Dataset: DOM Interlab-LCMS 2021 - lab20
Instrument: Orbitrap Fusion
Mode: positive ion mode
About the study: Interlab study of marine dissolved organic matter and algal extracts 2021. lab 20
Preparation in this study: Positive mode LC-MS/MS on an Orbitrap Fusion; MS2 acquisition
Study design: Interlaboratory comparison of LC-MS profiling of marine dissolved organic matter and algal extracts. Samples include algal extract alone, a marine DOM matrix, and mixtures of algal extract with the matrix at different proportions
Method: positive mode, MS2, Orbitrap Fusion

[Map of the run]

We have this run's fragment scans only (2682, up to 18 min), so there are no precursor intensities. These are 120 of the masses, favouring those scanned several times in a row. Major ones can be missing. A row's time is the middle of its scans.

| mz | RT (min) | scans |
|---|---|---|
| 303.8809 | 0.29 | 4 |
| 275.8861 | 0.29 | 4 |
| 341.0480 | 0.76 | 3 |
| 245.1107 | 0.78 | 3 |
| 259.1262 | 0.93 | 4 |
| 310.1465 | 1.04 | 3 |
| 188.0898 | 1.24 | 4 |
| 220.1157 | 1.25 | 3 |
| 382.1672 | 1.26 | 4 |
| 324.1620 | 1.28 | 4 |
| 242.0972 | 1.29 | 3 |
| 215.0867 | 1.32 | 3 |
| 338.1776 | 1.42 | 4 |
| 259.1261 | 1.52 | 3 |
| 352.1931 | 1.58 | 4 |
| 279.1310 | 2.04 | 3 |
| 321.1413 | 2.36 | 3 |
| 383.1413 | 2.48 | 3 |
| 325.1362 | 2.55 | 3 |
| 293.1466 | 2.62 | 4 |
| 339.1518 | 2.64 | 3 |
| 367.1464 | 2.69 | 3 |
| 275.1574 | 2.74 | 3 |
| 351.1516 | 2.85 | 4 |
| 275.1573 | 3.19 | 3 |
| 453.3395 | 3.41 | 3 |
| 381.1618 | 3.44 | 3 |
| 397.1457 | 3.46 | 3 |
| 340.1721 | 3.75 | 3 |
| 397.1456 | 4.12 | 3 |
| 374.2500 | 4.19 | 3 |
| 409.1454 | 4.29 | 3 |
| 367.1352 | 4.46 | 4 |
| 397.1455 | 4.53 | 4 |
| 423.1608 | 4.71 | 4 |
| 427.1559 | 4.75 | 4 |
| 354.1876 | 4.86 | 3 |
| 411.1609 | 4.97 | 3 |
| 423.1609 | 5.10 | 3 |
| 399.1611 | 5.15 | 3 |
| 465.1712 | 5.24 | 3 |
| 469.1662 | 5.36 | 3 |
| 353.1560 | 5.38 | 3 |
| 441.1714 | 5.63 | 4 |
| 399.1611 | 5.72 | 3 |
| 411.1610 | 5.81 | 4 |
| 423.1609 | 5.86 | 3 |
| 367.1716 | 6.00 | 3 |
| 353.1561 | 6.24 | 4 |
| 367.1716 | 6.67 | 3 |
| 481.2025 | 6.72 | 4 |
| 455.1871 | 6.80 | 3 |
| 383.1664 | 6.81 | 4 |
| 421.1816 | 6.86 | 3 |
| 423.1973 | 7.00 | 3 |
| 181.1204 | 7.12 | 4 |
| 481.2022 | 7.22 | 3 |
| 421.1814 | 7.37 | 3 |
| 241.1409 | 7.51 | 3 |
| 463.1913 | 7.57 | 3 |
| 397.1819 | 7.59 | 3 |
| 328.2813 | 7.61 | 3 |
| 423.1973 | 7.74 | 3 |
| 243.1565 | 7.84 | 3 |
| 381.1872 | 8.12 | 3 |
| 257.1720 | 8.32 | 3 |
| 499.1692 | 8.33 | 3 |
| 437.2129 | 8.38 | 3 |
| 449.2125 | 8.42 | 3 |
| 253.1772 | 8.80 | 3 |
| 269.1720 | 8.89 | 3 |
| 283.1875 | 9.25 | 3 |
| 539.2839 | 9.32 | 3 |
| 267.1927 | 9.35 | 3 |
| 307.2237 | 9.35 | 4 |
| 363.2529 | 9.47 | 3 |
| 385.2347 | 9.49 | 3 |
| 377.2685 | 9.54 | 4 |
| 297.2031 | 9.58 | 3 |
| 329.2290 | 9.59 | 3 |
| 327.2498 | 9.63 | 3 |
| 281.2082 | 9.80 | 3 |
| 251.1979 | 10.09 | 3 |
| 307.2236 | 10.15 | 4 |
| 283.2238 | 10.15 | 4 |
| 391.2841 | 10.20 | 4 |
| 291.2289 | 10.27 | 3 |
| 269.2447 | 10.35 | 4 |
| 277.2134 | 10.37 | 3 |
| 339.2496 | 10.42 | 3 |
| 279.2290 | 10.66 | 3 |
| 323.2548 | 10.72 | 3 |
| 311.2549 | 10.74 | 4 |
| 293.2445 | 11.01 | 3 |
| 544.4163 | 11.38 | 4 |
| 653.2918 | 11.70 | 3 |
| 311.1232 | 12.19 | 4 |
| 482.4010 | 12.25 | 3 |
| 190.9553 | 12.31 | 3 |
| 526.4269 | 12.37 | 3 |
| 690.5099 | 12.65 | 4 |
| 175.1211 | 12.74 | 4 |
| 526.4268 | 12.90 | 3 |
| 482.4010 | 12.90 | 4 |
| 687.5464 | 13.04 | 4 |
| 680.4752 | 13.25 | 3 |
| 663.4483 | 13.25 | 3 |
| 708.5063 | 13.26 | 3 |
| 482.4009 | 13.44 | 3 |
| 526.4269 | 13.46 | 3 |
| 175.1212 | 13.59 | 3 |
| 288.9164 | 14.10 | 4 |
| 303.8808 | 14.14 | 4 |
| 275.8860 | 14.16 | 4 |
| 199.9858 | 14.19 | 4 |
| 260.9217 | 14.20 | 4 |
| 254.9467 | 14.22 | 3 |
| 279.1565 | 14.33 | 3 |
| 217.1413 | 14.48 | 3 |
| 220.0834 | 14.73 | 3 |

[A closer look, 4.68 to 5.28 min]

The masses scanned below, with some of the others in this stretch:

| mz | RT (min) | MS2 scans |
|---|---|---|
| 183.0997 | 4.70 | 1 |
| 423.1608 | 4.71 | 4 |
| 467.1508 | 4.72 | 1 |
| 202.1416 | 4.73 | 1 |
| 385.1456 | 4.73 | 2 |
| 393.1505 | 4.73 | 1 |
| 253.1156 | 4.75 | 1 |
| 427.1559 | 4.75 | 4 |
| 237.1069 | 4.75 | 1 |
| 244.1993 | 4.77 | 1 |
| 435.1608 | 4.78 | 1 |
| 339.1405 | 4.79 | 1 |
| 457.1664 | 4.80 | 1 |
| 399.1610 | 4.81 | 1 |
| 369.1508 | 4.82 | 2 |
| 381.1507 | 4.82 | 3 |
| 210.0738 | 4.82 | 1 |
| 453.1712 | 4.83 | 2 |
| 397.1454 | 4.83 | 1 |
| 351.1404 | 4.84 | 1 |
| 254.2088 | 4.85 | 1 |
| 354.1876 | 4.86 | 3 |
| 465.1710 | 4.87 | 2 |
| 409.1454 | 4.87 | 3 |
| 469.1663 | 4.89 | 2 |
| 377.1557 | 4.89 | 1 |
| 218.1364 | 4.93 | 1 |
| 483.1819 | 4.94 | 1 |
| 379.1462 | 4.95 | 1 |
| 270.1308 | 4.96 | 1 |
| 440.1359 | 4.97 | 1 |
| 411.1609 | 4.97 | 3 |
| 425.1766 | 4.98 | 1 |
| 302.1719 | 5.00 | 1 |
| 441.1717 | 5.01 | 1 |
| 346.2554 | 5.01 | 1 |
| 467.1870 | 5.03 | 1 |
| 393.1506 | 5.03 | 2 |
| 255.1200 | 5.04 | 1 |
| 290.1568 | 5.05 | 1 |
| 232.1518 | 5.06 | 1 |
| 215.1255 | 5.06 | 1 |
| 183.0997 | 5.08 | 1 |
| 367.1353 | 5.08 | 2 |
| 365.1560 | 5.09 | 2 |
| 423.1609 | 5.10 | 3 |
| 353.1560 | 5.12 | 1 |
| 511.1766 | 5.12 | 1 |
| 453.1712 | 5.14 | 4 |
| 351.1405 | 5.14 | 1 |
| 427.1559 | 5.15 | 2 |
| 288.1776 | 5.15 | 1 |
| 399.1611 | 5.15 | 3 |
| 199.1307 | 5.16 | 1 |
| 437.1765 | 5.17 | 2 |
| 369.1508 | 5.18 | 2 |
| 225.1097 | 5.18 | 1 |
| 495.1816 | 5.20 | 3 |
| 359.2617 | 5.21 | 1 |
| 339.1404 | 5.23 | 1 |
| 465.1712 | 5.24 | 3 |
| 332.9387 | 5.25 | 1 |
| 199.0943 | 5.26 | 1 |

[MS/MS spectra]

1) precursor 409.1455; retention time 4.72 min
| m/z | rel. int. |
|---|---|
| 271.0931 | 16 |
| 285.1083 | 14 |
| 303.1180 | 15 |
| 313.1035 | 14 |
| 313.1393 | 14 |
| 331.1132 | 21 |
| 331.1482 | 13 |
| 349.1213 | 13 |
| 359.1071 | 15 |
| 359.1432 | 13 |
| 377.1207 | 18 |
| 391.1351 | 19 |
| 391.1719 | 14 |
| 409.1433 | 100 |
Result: The ion is C20H25O9+. Confidence 1.00.
Assigned peaks: 409.1433: C20H25O9+ (precursor); 391.1351: C20H23O8+ loss of H2O; 359.1071: C19H19O7+; 331.1132: C18H19O6+ loss of C2H6O3; 313.1393: C19H21O4+ loss of CH4O5; 313.1035: C18H17O5+; 303.1180: C17H19O5+ loss of C3H6O4; 285.1083: C17H17O4+ loss of C3H8O5; 271.0931: C16H15O4+ loss of C4H10O5

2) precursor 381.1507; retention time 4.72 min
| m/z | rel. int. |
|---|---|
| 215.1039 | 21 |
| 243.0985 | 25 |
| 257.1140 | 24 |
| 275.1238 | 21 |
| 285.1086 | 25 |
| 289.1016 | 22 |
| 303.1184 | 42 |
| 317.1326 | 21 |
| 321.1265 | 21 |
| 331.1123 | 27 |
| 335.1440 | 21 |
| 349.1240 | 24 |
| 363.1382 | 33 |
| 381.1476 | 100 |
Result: Likely formula C19H24O8 ([M+H]+, ion C19H25O8+). Confidence 0.89.
Assigned peaks: 381.1476: C19H25O8+ (precursor); 363.1382: C19H23O7+ loss of H2O; 349.1240: C18H21O7+ loss of CH4O; 335.1440: C18H23O6+ loss of CH2O2; 303.1184: C17H19O5+ loss of C2H6O3; 285.1086: C17H17O4+; 275.1238: C16H19O4+ loss of C3H6O4; 257.1140: C16H17O3+ loss of C3H8O5; 243.0985: C15H15O3+ loss of C4H10O5; 215.1039: C14H15O2+ loss of C5H10O6

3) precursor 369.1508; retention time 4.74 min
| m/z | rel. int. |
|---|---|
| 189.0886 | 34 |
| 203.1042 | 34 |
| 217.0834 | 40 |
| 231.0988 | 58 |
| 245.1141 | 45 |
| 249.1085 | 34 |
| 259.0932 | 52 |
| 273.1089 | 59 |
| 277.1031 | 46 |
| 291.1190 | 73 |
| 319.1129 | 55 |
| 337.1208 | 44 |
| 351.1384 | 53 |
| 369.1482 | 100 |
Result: Likely formula C18H24O8 ([M+H]+, ion C18H25O8+). Confidence 0.92.
Assigned peaks: 369.1482: C18H25O8+ (precursor); 351.1384: C18H23O7+ loss of H2O; 319.1129: C17H19O6+; 291.1190: C16H19O5+ loss of C2H6O3; 277.1031: C15H17O5+ loss of C3H8O3; 273.1089: C16H17O4+; 259.0932: C15H15O4+; 249.1085: C14H17O4+ loss of C4H8O4; 245.1141: C15H17O3+ loss of C3H8O5; 231.0988: C14H15O3+ loss of C4H10O5; 217.0834: C13H13O3+ loss of C5H12O5; 203.1042: C13H15O2+ loss of C5H10O6; 189.0886: C12H13O2+ loss of C6H12O6

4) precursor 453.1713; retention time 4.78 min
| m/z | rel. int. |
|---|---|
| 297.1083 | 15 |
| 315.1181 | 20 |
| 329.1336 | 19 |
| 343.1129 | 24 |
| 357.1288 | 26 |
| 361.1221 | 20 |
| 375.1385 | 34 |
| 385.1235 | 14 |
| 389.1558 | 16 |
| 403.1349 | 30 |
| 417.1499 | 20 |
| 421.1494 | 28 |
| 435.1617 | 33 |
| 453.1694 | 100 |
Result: Likely formula C22H28O10 ([M+H]+, ion C22H29O10+). Confidence 0.90.
Assigned peaks: 453.1694: C22H29O10+ (precursor); 417.1499: C22H25O8+ loss of 2 H2O; 403.1349: C21H23O8+; 389.1558: C21H25O7+ loss of CH2O2 + H2O; 385.1235: C21H21O7+; 375.1385: C20H23O7+ loss of C2H6O3; 357.1288: C20H21O6+; 343.1129: C19H19O6+; 329.1336: C19H21O5+ loss of C3H8O5; 315.1181: C18H19O5+ loss of C4H10O5

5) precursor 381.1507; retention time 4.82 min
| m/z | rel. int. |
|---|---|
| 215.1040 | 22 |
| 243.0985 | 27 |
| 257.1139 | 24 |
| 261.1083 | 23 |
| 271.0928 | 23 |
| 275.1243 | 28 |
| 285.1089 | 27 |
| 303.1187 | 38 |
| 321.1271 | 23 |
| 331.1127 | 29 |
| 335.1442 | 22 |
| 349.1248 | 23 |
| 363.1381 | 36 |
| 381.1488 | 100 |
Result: Likely formula C19H24O8 ([M+H]+, ion C19H25O8+). Confidence 0.96.
Assigned peaks: 381.1488: C19H25O8+ (precursor); 349.1248: C18H21O7+ loss of CH4O; 335.1442: C18H23O6+ loss of CH2O2; 331.1127: C18H19O6+; 303.1187: C17H19O5+ loss of C2H6O3; 285.1089: C17H17O4+; 275.1243: C16H19O4+ loss of C3H6O4; 271.0928: C16H15O4+; 261.1083: C15H17O4+ loss of C4H8O4; 257.1139: C16H17O3+ loss of C3H8O5; 243.0985: C15H15O3+ loss of C4H10O5; 215.1040: C14H15O2+ loss of C5H10O6

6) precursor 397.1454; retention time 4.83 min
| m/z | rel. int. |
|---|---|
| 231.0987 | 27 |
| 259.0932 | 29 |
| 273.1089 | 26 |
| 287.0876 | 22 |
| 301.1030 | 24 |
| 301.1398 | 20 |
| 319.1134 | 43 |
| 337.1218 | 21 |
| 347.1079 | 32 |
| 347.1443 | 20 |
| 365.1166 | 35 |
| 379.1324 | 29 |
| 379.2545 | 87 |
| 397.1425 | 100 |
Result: Likely formula C19H24O9 ([M+H]+, ion C19H25O9+). Confidence 0.89.
Assigned peaks: 397.1425: C19H25O9+ (precursor); 347.1079: C18H19O7+; 319.1134: C17H19O6+ loss of C2H6O3; 301.1398: C18H21O4+ loss of CH4O5; 301.1030: C17H17O5+; 287.0876: C16H15O5+; 273.1089: C16H17O4+ loss of C3H8O5; 259.0932: C15H15O4+ loss of C4H10O5; 231.0987: C14H15O3+ loss of C5H10O6

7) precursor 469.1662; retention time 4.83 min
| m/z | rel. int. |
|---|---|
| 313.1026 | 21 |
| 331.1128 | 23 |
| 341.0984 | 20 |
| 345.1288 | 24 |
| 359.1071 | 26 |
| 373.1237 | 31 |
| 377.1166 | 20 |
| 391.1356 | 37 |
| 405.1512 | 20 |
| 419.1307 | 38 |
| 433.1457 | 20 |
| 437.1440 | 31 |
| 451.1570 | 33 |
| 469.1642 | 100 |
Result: Best ion formula, uncertain: C22H29O11+. Confidence 0.75.
Assigned peaks: 469.1642: C22H29O11+ (precursor); 433.1457: C22H25O9+ loss of 2 H2O; 391.1356: C20H23O8+ loss of C2H6O3; 373.1237: C20H21O7+; 359.1071: C19H19O7+; 345.1288: C19H21O6+ loss of C3H8O5; 341.0984: C19H17O6+; 331.1128: C18H19O6+ loss of C4H10O5

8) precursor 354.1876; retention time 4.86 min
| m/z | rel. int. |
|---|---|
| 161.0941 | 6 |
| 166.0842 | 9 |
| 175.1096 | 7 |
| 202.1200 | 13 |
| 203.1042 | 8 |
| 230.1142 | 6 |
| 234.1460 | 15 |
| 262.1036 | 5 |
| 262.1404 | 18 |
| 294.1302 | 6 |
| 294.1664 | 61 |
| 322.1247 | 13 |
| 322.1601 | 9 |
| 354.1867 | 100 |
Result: Likely formula C18H27NO6 ([M+H]+, ion C18H28NO6+). Confidence 0.89.
Assigned peaks: 354.1867: C18H28NO6+ (precursor); 322.1601: C17H24NO5+ loss of CH4O; 294.1664: C16H24NO4+ loss of C2H4O2; 294.1302: C15H20NO5+ loss of C3H8O; 262.1404: C15H20NO3+ loss of C3H8O3; 234.1460: C14H20NO2+ loss of C4H8O4; 203.1042: C13H15O2+ loss of C5H13NO4; 202.1200: C13H16NO+ loss of C5H12O5; 175.1096: C12H15O+ loss of C6H13NO5; 166.0842: C9H12NO2+ loss of C9H16O4; 161.0941: C11H13O+ loss of C7H15NO5
Ranked candidates for C18H27NO6 [M+H]+: COC(=O)CC1C(C(C)=CC=CC(C)C(=O)OC)CNC1C(=O)OC (in silico), p=0.14; other, p=0.86

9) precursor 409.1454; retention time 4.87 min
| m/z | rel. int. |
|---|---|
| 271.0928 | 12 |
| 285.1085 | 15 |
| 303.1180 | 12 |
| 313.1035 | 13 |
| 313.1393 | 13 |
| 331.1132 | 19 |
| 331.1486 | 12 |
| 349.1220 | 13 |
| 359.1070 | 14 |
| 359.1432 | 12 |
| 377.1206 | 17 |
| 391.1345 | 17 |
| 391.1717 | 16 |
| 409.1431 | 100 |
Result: Likely formula C20H24O9 ([M+H]+, ion C20H25O9+). Confidence 0.87.
Assigned peaks: 409.1431: C20H25O9+ (precursor); 391.1345: C20H23O8+ loss of H2O; 359.1070: C19H19O7+; 331.1132: C18H19O6+ loss of C2H6O3; 313.1393: C19H21O4+ loss of CH4O5; 313.1035: C18H17O5+; 303.1180: C17H19O5+ loss of C3H6O4; 285.1085: C17H17O4+ loss of C3H8O5; 271.0928: C16H15O4+ loss of C4H10O5

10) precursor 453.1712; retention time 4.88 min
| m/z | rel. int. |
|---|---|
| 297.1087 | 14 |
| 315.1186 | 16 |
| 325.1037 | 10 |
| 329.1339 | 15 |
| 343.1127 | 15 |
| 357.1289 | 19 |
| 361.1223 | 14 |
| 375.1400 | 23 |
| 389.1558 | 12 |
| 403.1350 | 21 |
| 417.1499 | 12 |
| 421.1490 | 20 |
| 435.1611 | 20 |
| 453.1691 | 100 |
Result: Likely formula C22H28O10 ([M+H]+, ion C22H29O10+). Confidence 0.88.
Assigned peaks: 453.1691: C22H29O10+ (precursor); 435.1611: C22H27O9+ loss of H2O; 417.1499: C22H25O8+ loss of 2 H2O; 403.1350: C21H23O8+; 389.1558: C21H25O7+ loss of CH2O2 + H2O; 375.1400: C20H23O7+ loss of C2H6O3; 357.1289: C20H21O6+; 343.1127: C19H19O6+; 329.1339: C19H21O5+ loss of C3H8O5; 325.1037: C19H17O5+; 315.1186: C18H19O5+ loss of C4H10O5

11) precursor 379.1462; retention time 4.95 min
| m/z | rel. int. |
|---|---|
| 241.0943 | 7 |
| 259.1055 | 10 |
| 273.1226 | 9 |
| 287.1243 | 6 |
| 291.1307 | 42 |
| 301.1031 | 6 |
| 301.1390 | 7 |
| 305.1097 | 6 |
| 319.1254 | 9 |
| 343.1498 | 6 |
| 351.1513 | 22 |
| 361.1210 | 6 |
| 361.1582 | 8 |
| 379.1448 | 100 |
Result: Best ion formula, uncertain: C18H23N2O7+. Confidence 0.89.
Assigned peaks: 379.1448: C18H23N2O7+ (precursor); 351.1513: C17H23N2O6+ loss of CO; 319.1254: C16H19N2O5+ loss of C2H4O2; 305.1097: C15H17N2O5+ loss of C3H6O2; 301.1031: C17H17O5+ loss of CH6N2O2; 291.1307: C15H19N2O4+ loss of C3H4O3; 287.1243: C17H19O4+ loss of CH4N2O3; 259.1055: C14H15N2O3+ loss of C4H8O4; 241.0943: C14H13N2O2+ loss of C4H10O5

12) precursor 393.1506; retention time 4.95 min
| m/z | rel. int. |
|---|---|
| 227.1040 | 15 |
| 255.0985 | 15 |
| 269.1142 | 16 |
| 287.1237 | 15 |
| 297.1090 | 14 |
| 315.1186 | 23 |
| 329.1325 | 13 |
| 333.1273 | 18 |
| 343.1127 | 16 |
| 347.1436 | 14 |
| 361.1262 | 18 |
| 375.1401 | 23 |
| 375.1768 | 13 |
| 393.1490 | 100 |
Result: The ion is C20H25O8+. Confidence 0.99.
Assigned peaks: 393.1490: C20H25O8+ (precursor); 375.1401: C20H23O7+ loss of H2O; 347.1436: C19H23O6+ loss of CH2O2; 343.1127: C19H19O6+; 315.1186: C18H19O5+ loss of C2H6O3; 297.1090: C18H17O4+; 287.1237: C17H19O4+ loss of C3H6O4; 269.1142: C17H17O3+ loss of C3H8O5; 255.0985: C16H15O3+ loss of C4H10O5; 227.1040: C15H15O2+ loss of C5H10O6

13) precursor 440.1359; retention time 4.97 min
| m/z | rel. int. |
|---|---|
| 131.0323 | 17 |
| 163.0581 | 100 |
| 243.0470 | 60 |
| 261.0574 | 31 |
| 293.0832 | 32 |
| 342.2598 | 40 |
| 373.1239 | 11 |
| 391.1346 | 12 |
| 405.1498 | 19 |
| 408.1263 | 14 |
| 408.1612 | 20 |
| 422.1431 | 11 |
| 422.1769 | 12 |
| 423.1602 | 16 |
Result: Fragments with one fitting formula: 163.0581 C6H11O5+, 131.0323 C5H7O4+. Possible markers: 163.0581 (hexose oxonium).

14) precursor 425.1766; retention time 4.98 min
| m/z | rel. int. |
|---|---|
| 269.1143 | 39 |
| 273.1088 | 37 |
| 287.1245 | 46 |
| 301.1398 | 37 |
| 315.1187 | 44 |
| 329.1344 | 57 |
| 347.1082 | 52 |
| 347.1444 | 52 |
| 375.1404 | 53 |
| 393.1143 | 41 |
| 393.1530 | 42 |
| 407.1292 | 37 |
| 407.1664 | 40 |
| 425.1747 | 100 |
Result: Likely formula C21H28O9 ([M+H]+, ion C21H29O9+). Confidence 0.90.
Assigned peaks: 425.1747: C21H29O9+ (precursor); 407.1664: C21H27O8+ loss of H2O; 375.1404: C20H23O7+; 347.1444: C19H23O6+ loss of C2H6O3; 347.1082: C18H19O7+; 329.1344: C19H21O5+; 315.1187: C18H19O5+; 301.1398: C18H21O4+ loss of C3H8O5; 287.1245: C17H19O4+ loss of C4H10O5; 273.1088: C16H17O4+ loss of C5H12O5

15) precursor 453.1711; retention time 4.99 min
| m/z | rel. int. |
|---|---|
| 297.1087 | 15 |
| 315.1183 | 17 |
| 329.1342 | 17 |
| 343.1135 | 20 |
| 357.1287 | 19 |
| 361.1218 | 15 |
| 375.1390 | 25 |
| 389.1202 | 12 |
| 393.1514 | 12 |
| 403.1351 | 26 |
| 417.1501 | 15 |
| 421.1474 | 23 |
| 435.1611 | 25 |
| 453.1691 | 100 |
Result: Likely formula C22H28O10 ([M+H]+, ion C22H29O10+). Confidence 0.84.
Assigned peaks: 453.1691: C22H29O10+ (precursor); 435.1611: C22H27O9+ loss of H2O; 417.1501: C22H25O8+ loss of 2 H2O; 403.1351: C21H23O8+; 375.1390: C20H23O7+ loss of C2H6O3; 357.1287: C20H21O6+; 343.1135: C19H19O6+; 329.1342: C19H21O5+ loss of C3H8O5; 315.1183: C18H19O5+ loss of C4H10O5

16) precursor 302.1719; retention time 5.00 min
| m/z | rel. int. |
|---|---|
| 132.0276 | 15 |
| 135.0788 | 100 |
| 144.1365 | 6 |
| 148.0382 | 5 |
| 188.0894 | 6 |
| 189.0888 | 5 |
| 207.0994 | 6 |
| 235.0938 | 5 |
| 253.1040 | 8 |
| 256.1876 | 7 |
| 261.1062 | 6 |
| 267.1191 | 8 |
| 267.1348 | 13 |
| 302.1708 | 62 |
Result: Losses from the precursor: H2O + NH3 to 267.1348. Fragments with one fitting formula: 144.1365 C8H18NO+, 135.0788 C9H11O+. Ranked ion formulas (unconfirmed): C18H24NO3+, score 0.33.

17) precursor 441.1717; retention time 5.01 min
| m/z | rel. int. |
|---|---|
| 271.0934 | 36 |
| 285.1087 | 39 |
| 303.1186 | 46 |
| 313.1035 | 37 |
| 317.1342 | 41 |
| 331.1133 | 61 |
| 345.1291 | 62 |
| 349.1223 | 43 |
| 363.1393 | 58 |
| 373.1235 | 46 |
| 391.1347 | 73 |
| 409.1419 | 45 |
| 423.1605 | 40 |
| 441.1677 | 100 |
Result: Likely formula C21H28O10 ([M+H]+, ion C21H29O10+). Confidence 0.86.
Assigned peaks: 441.1677: C21H29O10+ (precursor); 423.1605: C21H27O9+ loss of H2O; 391.1347: C20H23O8+; 373.1235: C20H21O7+; 363.1393: C19H23O7+ loss of C2H6O3; 345.1291: C19H21O6+; 331.1133: C18H19O6+; 317.1342: C18H21O5+ loss of C3H8O5; 313.1035: C18H17O5+; 303.1186: C17H19O5+ loss of C4H10O5

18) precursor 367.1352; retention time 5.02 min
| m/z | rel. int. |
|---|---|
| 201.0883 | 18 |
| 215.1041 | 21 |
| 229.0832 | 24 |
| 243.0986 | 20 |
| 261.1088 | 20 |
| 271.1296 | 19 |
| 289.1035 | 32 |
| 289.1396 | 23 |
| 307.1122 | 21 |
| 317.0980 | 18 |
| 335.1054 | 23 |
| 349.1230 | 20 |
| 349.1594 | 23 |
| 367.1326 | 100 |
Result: Likely formula C18H22O8 ([M+H]+, ion C18H23O8+). Confidence 0.86.
Assigned peaks: 367.1326: C18H23O8+ (precursor); 349.1230: C18H21O7+ loss of H2O; 317.0980: C17H17O6+; 289.1396: C17H21O4+ loss of CH2O4; 289.1035: C16H17O5+ loss of C2H6O3; 271.1296: C17H19O3+ loss of CH4O5; 261.1088: C15H17O4+ loss of C3H6O4; 243.0986: C15H15O3+ loss of C3H8O5; 229.0832: C14H13O3+ loss of C4H10O5; 215.1041: C14H15O2+ loss of C4H8O6; 201.0883: C13H13O2+ loss of C5H10O6

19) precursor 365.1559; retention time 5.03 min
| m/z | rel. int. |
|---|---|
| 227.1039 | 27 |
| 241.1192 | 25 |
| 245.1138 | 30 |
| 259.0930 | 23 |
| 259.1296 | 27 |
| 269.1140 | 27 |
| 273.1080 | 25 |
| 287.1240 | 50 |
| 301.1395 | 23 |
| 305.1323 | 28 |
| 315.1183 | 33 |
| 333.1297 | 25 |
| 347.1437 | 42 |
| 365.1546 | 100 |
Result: The ion is C19H25O7+. Confidence 1.00.
Assigned peaks: 365.1546: C19H25O7+ (precursor); 347.1437: C19H23O6+ loss of H2O; 333.1297: C18H21O6+ loss of CH4O; 315.1183: C18H19O5+; 301.1395: C18H21O4+ loss of CH2O2 + H2O; 287.1240: C17H19O4+ loss of C2H6O3; 273.1080: C16H17O4+ loss of C3H8O3; 269.1140: C17H17O3+; 259.1296: C16H19O3+ loss of C3H6O4; 259.0930: C15H15O4+ loss of C4H10O3; 245.1138: C15H17O3+ loss of C4H8O4; 241.1192: C16H17O2+ loss of C3H8O5; 227.1039: C15H15O2+ loss of C4H10O5

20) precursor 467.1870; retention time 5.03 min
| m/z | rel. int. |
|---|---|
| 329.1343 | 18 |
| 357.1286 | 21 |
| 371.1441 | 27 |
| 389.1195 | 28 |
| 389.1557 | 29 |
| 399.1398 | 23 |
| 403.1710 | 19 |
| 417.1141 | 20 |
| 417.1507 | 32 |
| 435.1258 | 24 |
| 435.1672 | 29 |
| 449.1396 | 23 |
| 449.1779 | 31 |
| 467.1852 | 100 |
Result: Likely formula C23H30O10 ([M+H]+, ion C23H31O10+). Confidence 0.83.
Assigned peaks: 467.1852: C23H31O10+ (precursor); 417.1507: C22H25O8+; 403.1710: C22H27O7+ loss of CH2O2 + H2O; 399.1398: C22H23O7+; 389.1557: C21H25O7+ loss of C2H6O3; 389.1195: C20H21O8+; 371.1441: C21H23O6+; 357.1286: C20H21O6+; 329.1343: C19H21O5+ loss of C4H10O5

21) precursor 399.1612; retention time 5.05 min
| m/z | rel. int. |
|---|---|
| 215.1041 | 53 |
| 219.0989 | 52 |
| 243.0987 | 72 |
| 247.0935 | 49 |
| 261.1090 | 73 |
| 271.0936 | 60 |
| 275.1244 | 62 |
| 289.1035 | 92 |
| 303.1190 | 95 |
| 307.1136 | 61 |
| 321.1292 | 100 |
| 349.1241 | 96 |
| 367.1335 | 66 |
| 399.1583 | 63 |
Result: Likely formula C19H26O9 ([M+H]+, ion C19H27O9+). Confidence 0.99.
Assigned peaks: 399.1583: C19H27O9+ (precursor); 367.1335: C18H23O8+ loss of CH4O; 349.1241: C18H21O7+; 321.1292: C17H21O6+ loss of C2H6O3; 307.1136: C16H19O6+ loss of C3H8O3; 303.1190: C17H19O5+; 289.1035: C16H17O5+; 275.1244: C16H19O4+ loss of C3H8O5; 271.0936: C16H15O4+; 261.1090: C15H17O4+ loss of C4H10O5; 247.0935: C14H15O4+ loss of C5H12O5; 219.0989: C13H15O3+ loss of C6H12O6; 215.1041: C14H15O2+ loss of C5H12O7

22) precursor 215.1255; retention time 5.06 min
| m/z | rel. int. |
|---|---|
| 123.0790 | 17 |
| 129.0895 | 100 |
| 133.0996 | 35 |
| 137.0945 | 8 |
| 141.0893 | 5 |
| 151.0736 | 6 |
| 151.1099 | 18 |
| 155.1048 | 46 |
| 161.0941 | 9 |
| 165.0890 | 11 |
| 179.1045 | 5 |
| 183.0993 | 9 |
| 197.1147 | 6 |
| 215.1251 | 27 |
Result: The ion is C11H19O4+. Confidence 0.99.
Assigned peaks: 215.1251: C11H19O4+ (precursor); 197.1147: C11H17O3+ loss of H2O; 183.0993: C10H15O3+ loss of CH4O; 179.1045: C11H15O2+ loss of 2 H2O; 165.0890: C10H13O2+; 161.0941: C11H13O+ loss of 3 H2O; 155.1048: C9H15O2+ loss of C2H4O2; 151.1099: C10H15O+ loss of CH2O2 + H2O; 151.0736: C9H11O2+; 141.0893: C8H13O2+ loss of C3H6O2; 137.0945: C9H13O+ loss of C2H6O3; 133.0996: C10H13+; 129.0895: C7H13O2+ loss of C4H6O2; 123.0790: C8H11O+ loss of C3H8O3

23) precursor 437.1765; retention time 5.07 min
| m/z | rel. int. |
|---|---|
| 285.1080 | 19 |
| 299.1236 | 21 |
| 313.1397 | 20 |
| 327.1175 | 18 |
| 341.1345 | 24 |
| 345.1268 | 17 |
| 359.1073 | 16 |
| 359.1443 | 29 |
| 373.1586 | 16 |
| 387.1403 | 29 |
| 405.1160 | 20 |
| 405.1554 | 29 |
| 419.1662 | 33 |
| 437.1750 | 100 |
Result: Likely formula C22H28O9 ([M+H]+, ion C22H29O9+). Confidence 0.90.
Assigned peaks: 437.1750: C22H29O9+ (precursor); 419.1662: C22H27O8+ loss of H2O; 387.1403: C21H23O7+; 359.1443: C20H23O6+ loss of C2H6O3; 359.1073: C19H19O7+; 341.1345: C20H21O5+; 313.1397: C19H21O4+ loss of C3H8O5; 299.1236: C18H19O4+ loss of C4H10O5; 285.1080: C17H17O4+ loss of C5H12O5

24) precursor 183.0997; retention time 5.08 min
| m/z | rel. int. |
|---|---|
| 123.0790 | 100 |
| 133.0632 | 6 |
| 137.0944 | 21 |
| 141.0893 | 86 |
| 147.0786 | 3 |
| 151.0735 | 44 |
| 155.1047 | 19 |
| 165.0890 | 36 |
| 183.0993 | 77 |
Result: The ion is C10H15O3+. Confidence 1.00.
Assigned peaks: 183.0993: C10H15O3+ (precursor); 165.0890: C10H13O2+ loss of H2O; 155.1047: C9H15O2+ loss of CO; 151.0735: C9H11O2+ loss of CH4O; 141.0893: C8H13O2+ loss of C2H2O; 137.0944: C9H13O+ loss of CH2O2; 133.0632: C9H9O+; 123.0790: C8H11O+ loss of C2H4O2

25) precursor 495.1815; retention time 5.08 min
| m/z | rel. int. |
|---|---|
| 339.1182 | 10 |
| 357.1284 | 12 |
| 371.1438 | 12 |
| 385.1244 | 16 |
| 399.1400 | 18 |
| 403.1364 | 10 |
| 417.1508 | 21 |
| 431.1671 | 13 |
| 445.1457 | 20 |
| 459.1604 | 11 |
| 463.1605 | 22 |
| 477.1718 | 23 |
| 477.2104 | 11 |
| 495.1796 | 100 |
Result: Likely formula C24H30O11 ([M+H]+, ion C24H31O11+).

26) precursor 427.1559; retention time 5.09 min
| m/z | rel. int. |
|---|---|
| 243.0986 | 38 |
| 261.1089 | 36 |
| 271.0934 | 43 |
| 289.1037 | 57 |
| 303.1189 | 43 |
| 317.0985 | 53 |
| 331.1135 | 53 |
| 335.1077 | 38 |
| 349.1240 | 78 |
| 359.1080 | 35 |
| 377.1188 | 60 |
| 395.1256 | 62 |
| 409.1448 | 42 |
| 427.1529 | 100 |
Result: Likely formula C20H26O10 ([M+H]+, ion C20H27O10+). Confidence 0.97.
Assigned peaks: 427.1529: C20H27O10+ (precursor); 409.1448: C20H25O9+ loss of H2O; 377.1188: C19H21O8+; 359.1080: C19H19O7+; 349.1240: C18H21O7+ loss of C2H6O3; 335.1077: C17H19O7+ loss of C3H8O3; 331.1135: C18H19O6+; 317.0985: C17H17O6+; 303.1189: C17H19O5+ loss of C3H8O5; 289.1037: C16H17O5+ loss of C4H10O5; 261.1089: C15H17O4+ loss of C5H10O6; 243.0986: C15H15O3+ loss of C5H12O7

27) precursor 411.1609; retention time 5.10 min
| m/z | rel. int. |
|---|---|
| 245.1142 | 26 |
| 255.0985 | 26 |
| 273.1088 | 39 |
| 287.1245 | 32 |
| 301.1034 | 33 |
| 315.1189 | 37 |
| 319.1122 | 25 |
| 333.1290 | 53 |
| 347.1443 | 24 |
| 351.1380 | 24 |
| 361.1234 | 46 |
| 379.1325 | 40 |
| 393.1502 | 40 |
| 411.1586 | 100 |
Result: Likely formula C20H26O9 ([M+H]+, ion C20H27O9+). Confidence 0.92.
Assigned peaks: 411.1586: C20H27O9+ (precursor); 393.1502: C20H25O8+ loss of H2O; 361.1234: C19H21O7+; 347.1443: C19H23O6+ loss of CH2O2 + H2O; 333.1290: C18H21O6+ loss of C2H6O3; 315.1189: C18H19O5+; 301.1034: C17H17O5+; 287.1245: C17H19O4+ loss of C3H8O5; 273.1088: C16H17O4+ loss of C4H10O5; 245.1142: C15H17O3+ loss of C5H10O6

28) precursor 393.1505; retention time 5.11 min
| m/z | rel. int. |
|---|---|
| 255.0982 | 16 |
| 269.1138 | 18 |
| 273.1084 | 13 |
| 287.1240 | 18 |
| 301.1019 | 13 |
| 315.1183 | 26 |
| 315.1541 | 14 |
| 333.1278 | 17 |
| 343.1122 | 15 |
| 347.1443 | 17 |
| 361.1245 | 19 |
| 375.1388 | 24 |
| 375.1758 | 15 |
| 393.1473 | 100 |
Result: Comes out with scan 27, and together they fit one molecule, C20H26O9, as [M+H]+ there and [M+H-H2O]+ here. That would make the ion C20H25O8+.
Assigned peaks: 393.1473: C20H25O8+ (precursor); 375.1388: C20H23O7+ loss of H2O; 361.1245: C19H21O7+ loss of CH4O; 347.1443: C19H23O6+ loss of CH2O2; 315.1183: C18H19O5+ loss of C2H6O3; 287.1240: C17H19O4+ loss of C3H6O4; 273.1084: C16H17O4+ loss of C4H8O4; 269.1138: C17H17O3+ loss of C3H8O5; 255.0982: C16H15O3+ loss of C4H10O5

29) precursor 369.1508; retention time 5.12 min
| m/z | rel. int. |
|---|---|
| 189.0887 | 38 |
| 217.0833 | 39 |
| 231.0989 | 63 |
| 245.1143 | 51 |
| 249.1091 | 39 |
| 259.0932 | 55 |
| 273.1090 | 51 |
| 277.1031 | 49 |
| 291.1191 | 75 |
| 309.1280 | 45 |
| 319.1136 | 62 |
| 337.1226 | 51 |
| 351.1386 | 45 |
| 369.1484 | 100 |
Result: Likely formula C18H24O8 ([M+H]+, ion C18H25O8+). Confidence 0.93.
Assigned peaks: 369.1484: C18H25O8+ (precursor); 351.1386: C18H23O7+ loss of H2O; 319.1136: C17H19O6+; 291.1191: C16H19O5+ loss of C2H6O3; 277.1031: C15H17O5+ loss of C3H8O3; 273.1090: C16H17O4+; 259.0932: C15H15O4+; 249.1091: C14H17O4+ loss of C4H8O4; 245.1143: C15H17O3+ loss of C3H8O5; 231.0989: C14H15O3+ loss of C4H10O5; 217.0833: C13H13O3+ loss of C5H12O5; 189.0887: C12H13O2+ loss of C6H12O6

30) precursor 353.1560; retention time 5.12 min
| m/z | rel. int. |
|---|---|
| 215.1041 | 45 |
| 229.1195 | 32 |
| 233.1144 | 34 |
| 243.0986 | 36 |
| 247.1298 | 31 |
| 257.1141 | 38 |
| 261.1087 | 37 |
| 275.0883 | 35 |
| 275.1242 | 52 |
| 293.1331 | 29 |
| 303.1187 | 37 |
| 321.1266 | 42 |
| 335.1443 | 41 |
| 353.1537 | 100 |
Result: Likely formula C18H24O7 ([M+H]+, ion C18H25O7+). Confidence 0.94.
Assigned peaks: 353.1537: C18H25O7+ (precursor); 335.1443: C18H23O6+ loss of H2O; 303.1187: C17H19O5+; 275.1242: C16H19O4+ loss of C2H6O3; 275.0883: C15H15O5+; 261.1087: C15H17O4+ loss of C3H8O3; 257.1141: C16H17O3+; 247.1298: C15H19O3+ loss of C3H6O4; 243.0986: C15H15O3+; 233.1144: C14H17O3+ loss of C4H8O4; 229.1195: C15H17O2+ loss of C3H8O5; 215.1041: C14H15O2+ loss of C4H10O5

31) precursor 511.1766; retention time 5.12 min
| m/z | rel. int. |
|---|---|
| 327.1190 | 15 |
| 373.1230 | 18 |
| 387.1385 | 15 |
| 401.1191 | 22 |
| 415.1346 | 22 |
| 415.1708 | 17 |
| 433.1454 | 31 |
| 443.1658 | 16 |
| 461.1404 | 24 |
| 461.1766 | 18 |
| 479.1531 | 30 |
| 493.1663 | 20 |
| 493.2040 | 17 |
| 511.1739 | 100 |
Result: Best ion formula, uncertain: C24H31O12+. Confidence 0.82.
Assigned peaks: 511.1739: C24H31O12+ (precursor); 493.1663: C24H29O11+ loss of H2O; 461.1404: C23H25O10+; 433.1454: C22H25O9+ loss of C2H6O3; 415.1708: C23H27O7+ loss of CH4O5; 415.1346: C22H23O8+; 401.1191: C21H21O8+; 387.1385: C21H23O7+ loss of C3H8O5; 373.1230: C20H21O7+ loss of C4H10O5; 327.1190: C19H19O5+ loss of C5H12O7

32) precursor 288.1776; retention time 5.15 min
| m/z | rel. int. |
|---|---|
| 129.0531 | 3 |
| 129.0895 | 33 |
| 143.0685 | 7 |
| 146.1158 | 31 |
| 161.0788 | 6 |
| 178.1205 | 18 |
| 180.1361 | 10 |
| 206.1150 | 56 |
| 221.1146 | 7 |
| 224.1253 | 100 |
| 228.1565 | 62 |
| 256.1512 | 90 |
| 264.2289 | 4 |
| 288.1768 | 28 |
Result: The ion is C14H26NO5+. A better scan would help confirm this. Confidence 0.93.
Assigned peaks: 288.1768: C14H26NO5+ (precursor); 256.1512: C13H22NO4+ loss of CH4O; 228.1565: C12H22NO3+ loss of C2H4O2; 224.1253: C12H18NO3+; 221.1146: C13H17O3+; 206.1150: C12H16NO2+; 180.1361: C11H18NO+ loss of C3H8O4; 178.1205: C11H16NO+; 161.0788: C7H13O4+ loss of C7H13NO; 146.1158: C7H16NO2+ loss of C7H10O3; 143.0685: C7H11O3+ loss of C7H15NO2; 129.0895: C7H13O2+ loss of C7H13NO3

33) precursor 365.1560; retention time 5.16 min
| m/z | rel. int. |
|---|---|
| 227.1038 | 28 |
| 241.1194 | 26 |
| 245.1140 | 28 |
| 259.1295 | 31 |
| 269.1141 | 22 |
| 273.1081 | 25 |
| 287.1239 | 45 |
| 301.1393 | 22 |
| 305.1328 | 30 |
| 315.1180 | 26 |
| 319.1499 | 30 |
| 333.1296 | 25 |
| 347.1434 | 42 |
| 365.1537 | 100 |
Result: Likely formula C19H24O7 ([M+H]+, ion C19H25O7+). Confidence 0.95.
Assigned peaks: 365.1537: C19H25O7+ (precursor); 333.1296: C18H21O6+ loss of CH4O; 319.1499: C18H23O5+ loss of CH2O2; 315.1180: C18H19O5+; 301.1393: C18H21O4+ loss of CH2O2 + H2O; 287.1239: C17H19O4+ loss of C2H6O3; 273.1081: C16H17O4+ loss of C3H8O3; 269.1141: C17H17O3+; 259.1295: C16H19O3+ loss of C3H6O4; 245.1140: C15H17O3+ loss of C4H8O4; 241.1194: C16H17O2+ loss of C3H8O5; 227.1038: C15H15O2+ loss of C4H10O5

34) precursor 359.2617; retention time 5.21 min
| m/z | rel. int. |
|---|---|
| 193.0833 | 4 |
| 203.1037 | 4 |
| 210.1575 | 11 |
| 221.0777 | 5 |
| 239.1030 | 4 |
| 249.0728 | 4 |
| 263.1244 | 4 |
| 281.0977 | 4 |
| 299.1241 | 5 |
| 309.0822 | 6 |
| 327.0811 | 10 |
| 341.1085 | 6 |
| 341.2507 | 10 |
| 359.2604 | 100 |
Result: Losses from the precursor: H2O to 341.2507.

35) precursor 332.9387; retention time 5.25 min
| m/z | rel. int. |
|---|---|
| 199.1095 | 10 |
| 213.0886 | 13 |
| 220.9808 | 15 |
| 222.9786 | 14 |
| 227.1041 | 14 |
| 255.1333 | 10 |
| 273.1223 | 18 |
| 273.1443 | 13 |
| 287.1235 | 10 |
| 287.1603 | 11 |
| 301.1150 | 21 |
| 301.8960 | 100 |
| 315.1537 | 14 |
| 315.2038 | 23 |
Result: Losses from the precursor: CH5N to 301.8960.

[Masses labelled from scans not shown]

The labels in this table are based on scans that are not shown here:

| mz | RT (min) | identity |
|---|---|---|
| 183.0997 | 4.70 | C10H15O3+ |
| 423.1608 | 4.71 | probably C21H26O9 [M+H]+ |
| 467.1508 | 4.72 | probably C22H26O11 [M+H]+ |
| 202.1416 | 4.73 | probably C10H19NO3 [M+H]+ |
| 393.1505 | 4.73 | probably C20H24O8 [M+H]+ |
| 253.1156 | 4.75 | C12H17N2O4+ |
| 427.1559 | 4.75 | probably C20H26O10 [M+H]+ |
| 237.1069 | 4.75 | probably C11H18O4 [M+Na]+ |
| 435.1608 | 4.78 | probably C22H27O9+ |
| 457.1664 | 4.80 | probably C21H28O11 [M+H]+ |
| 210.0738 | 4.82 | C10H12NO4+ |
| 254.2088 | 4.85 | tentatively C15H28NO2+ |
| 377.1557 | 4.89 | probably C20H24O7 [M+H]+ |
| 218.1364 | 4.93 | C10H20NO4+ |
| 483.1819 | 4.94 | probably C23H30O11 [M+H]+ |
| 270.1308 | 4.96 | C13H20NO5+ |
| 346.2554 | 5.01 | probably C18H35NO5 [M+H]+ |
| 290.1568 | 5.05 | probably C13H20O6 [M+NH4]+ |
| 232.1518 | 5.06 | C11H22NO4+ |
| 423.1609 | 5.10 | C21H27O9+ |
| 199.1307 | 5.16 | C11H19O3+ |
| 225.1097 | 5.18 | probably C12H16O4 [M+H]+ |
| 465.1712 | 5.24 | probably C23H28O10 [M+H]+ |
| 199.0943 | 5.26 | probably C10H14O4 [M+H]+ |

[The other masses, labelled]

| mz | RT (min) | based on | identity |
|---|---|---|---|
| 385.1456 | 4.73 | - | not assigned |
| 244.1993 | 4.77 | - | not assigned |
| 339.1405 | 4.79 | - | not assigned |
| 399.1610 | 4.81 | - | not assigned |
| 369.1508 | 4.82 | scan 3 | probably C18H24O8 [M+H]+ |
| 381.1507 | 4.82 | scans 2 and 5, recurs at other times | probably C19H24O8 [M+H]+ (perhaps background, or a peak's tail) |
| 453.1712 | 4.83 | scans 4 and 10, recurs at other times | probably C22H28O10 [M+H]+ (perhaps background, or a peak's tail) |
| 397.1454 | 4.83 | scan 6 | probably C19H24O9 [M+H]+ |
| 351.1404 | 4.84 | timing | probably [M+H-H2O]+ of the molecule that gives 369.1508 (C18H24O8) |
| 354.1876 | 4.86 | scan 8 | probably C18H27NO6 [M+H]+ |
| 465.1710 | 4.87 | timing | probably [M+H-H2O]+ of the molecule that gives 483.1819 (C23H30O11) |
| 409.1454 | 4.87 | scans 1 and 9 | probably C20H24O9 [M+H]+ |
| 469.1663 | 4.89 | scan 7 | tentatively C22H29O11+ |
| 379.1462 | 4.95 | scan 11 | tentatively C18H23N2O7+ |
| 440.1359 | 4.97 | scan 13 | not assigned |
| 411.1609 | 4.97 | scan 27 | probably C20H26O9 [M+H]+ |
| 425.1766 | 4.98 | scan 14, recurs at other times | probably C21H28O9 [M+H]+ (perhaps background, or a peak's tail) |
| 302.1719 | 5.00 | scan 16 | not assigned |
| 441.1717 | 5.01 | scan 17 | probably C21H28O10 [M+H]+ |
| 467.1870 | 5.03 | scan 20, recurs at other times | probably C23H30O10 [M+H]+ (perhaps background, or a peak's tail) |
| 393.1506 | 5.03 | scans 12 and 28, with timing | probably [M+H-H2O]+ of the molecule that gives 411.1609 (C20H26O9) |
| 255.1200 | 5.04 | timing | probably [M+H-H2O]+ of the molecule that gives 290.1568 (C13H20O6) |
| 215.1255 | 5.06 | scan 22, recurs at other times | C11H19O4+ (perhaps background, or a peak's tail) |
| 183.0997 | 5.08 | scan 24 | C10H15O3+ |
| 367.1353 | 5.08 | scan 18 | probably C18H22O8 [M+H]+ |
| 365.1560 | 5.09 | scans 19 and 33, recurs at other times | probably C19H24O7 [M+H]+ (perhaps background, or a peak's tail) |
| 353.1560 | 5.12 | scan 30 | probably C18H24O7 [M+H]+ |
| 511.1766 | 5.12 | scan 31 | tentatively C24H31O12+ |
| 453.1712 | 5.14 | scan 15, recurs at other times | probably C22H28O10 [M+H]+ (perhaps background, or a peak's tail) |
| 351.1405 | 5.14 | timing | probably [M+H-H2O]+ of the molecule that gives 369.1508 (C18H24O8) |
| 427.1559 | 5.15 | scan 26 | probably C20H26O10 [M+H]+ |
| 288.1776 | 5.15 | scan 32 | probably C14H26NO5+ |
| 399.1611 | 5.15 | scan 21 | probably C19H26O9 [M+H]+ |
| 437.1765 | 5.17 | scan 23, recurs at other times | probably C22H28O9 [M+H]+ (perhaps background, or a peak's tail) |
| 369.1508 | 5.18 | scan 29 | probably C18H24O8 [M+H]+ |
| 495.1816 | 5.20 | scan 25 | probably C24H30O11 [M+H]+ |
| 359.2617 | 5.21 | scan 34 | not assigned |
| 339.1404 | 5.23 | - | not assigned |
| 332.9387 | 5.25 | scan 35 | not assigned |

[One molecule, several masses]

- At 4.82 min, 2 masses probably come from one molecule, C18H24O8: 369.1508 [M+H]+ and 351.1404 [M+H-H2O]+.
- At 4.94 min, 2 masses probably come from one molecule, C23H30O11: 483.1819 [M+H]+ and 465.1710 [M+H-H2O]+.
- At 4.97 min, 2 masses probably come from one molecule, C20H26O9: 411.1609 [M+H]+ and 393.1506 [M+H-H2O]+.
- At 5.05 min, 2 masses probably come from one molecule, C13H20O6: 290.1568 [M+NH4]+ and 255.1200 [M+H-H2O]+.
- At 5.18 min, 2 masses probably come from one molecule, C18H24O8: 369.1508 [M+H]+ and 351.1405 [M+H-H2O]+.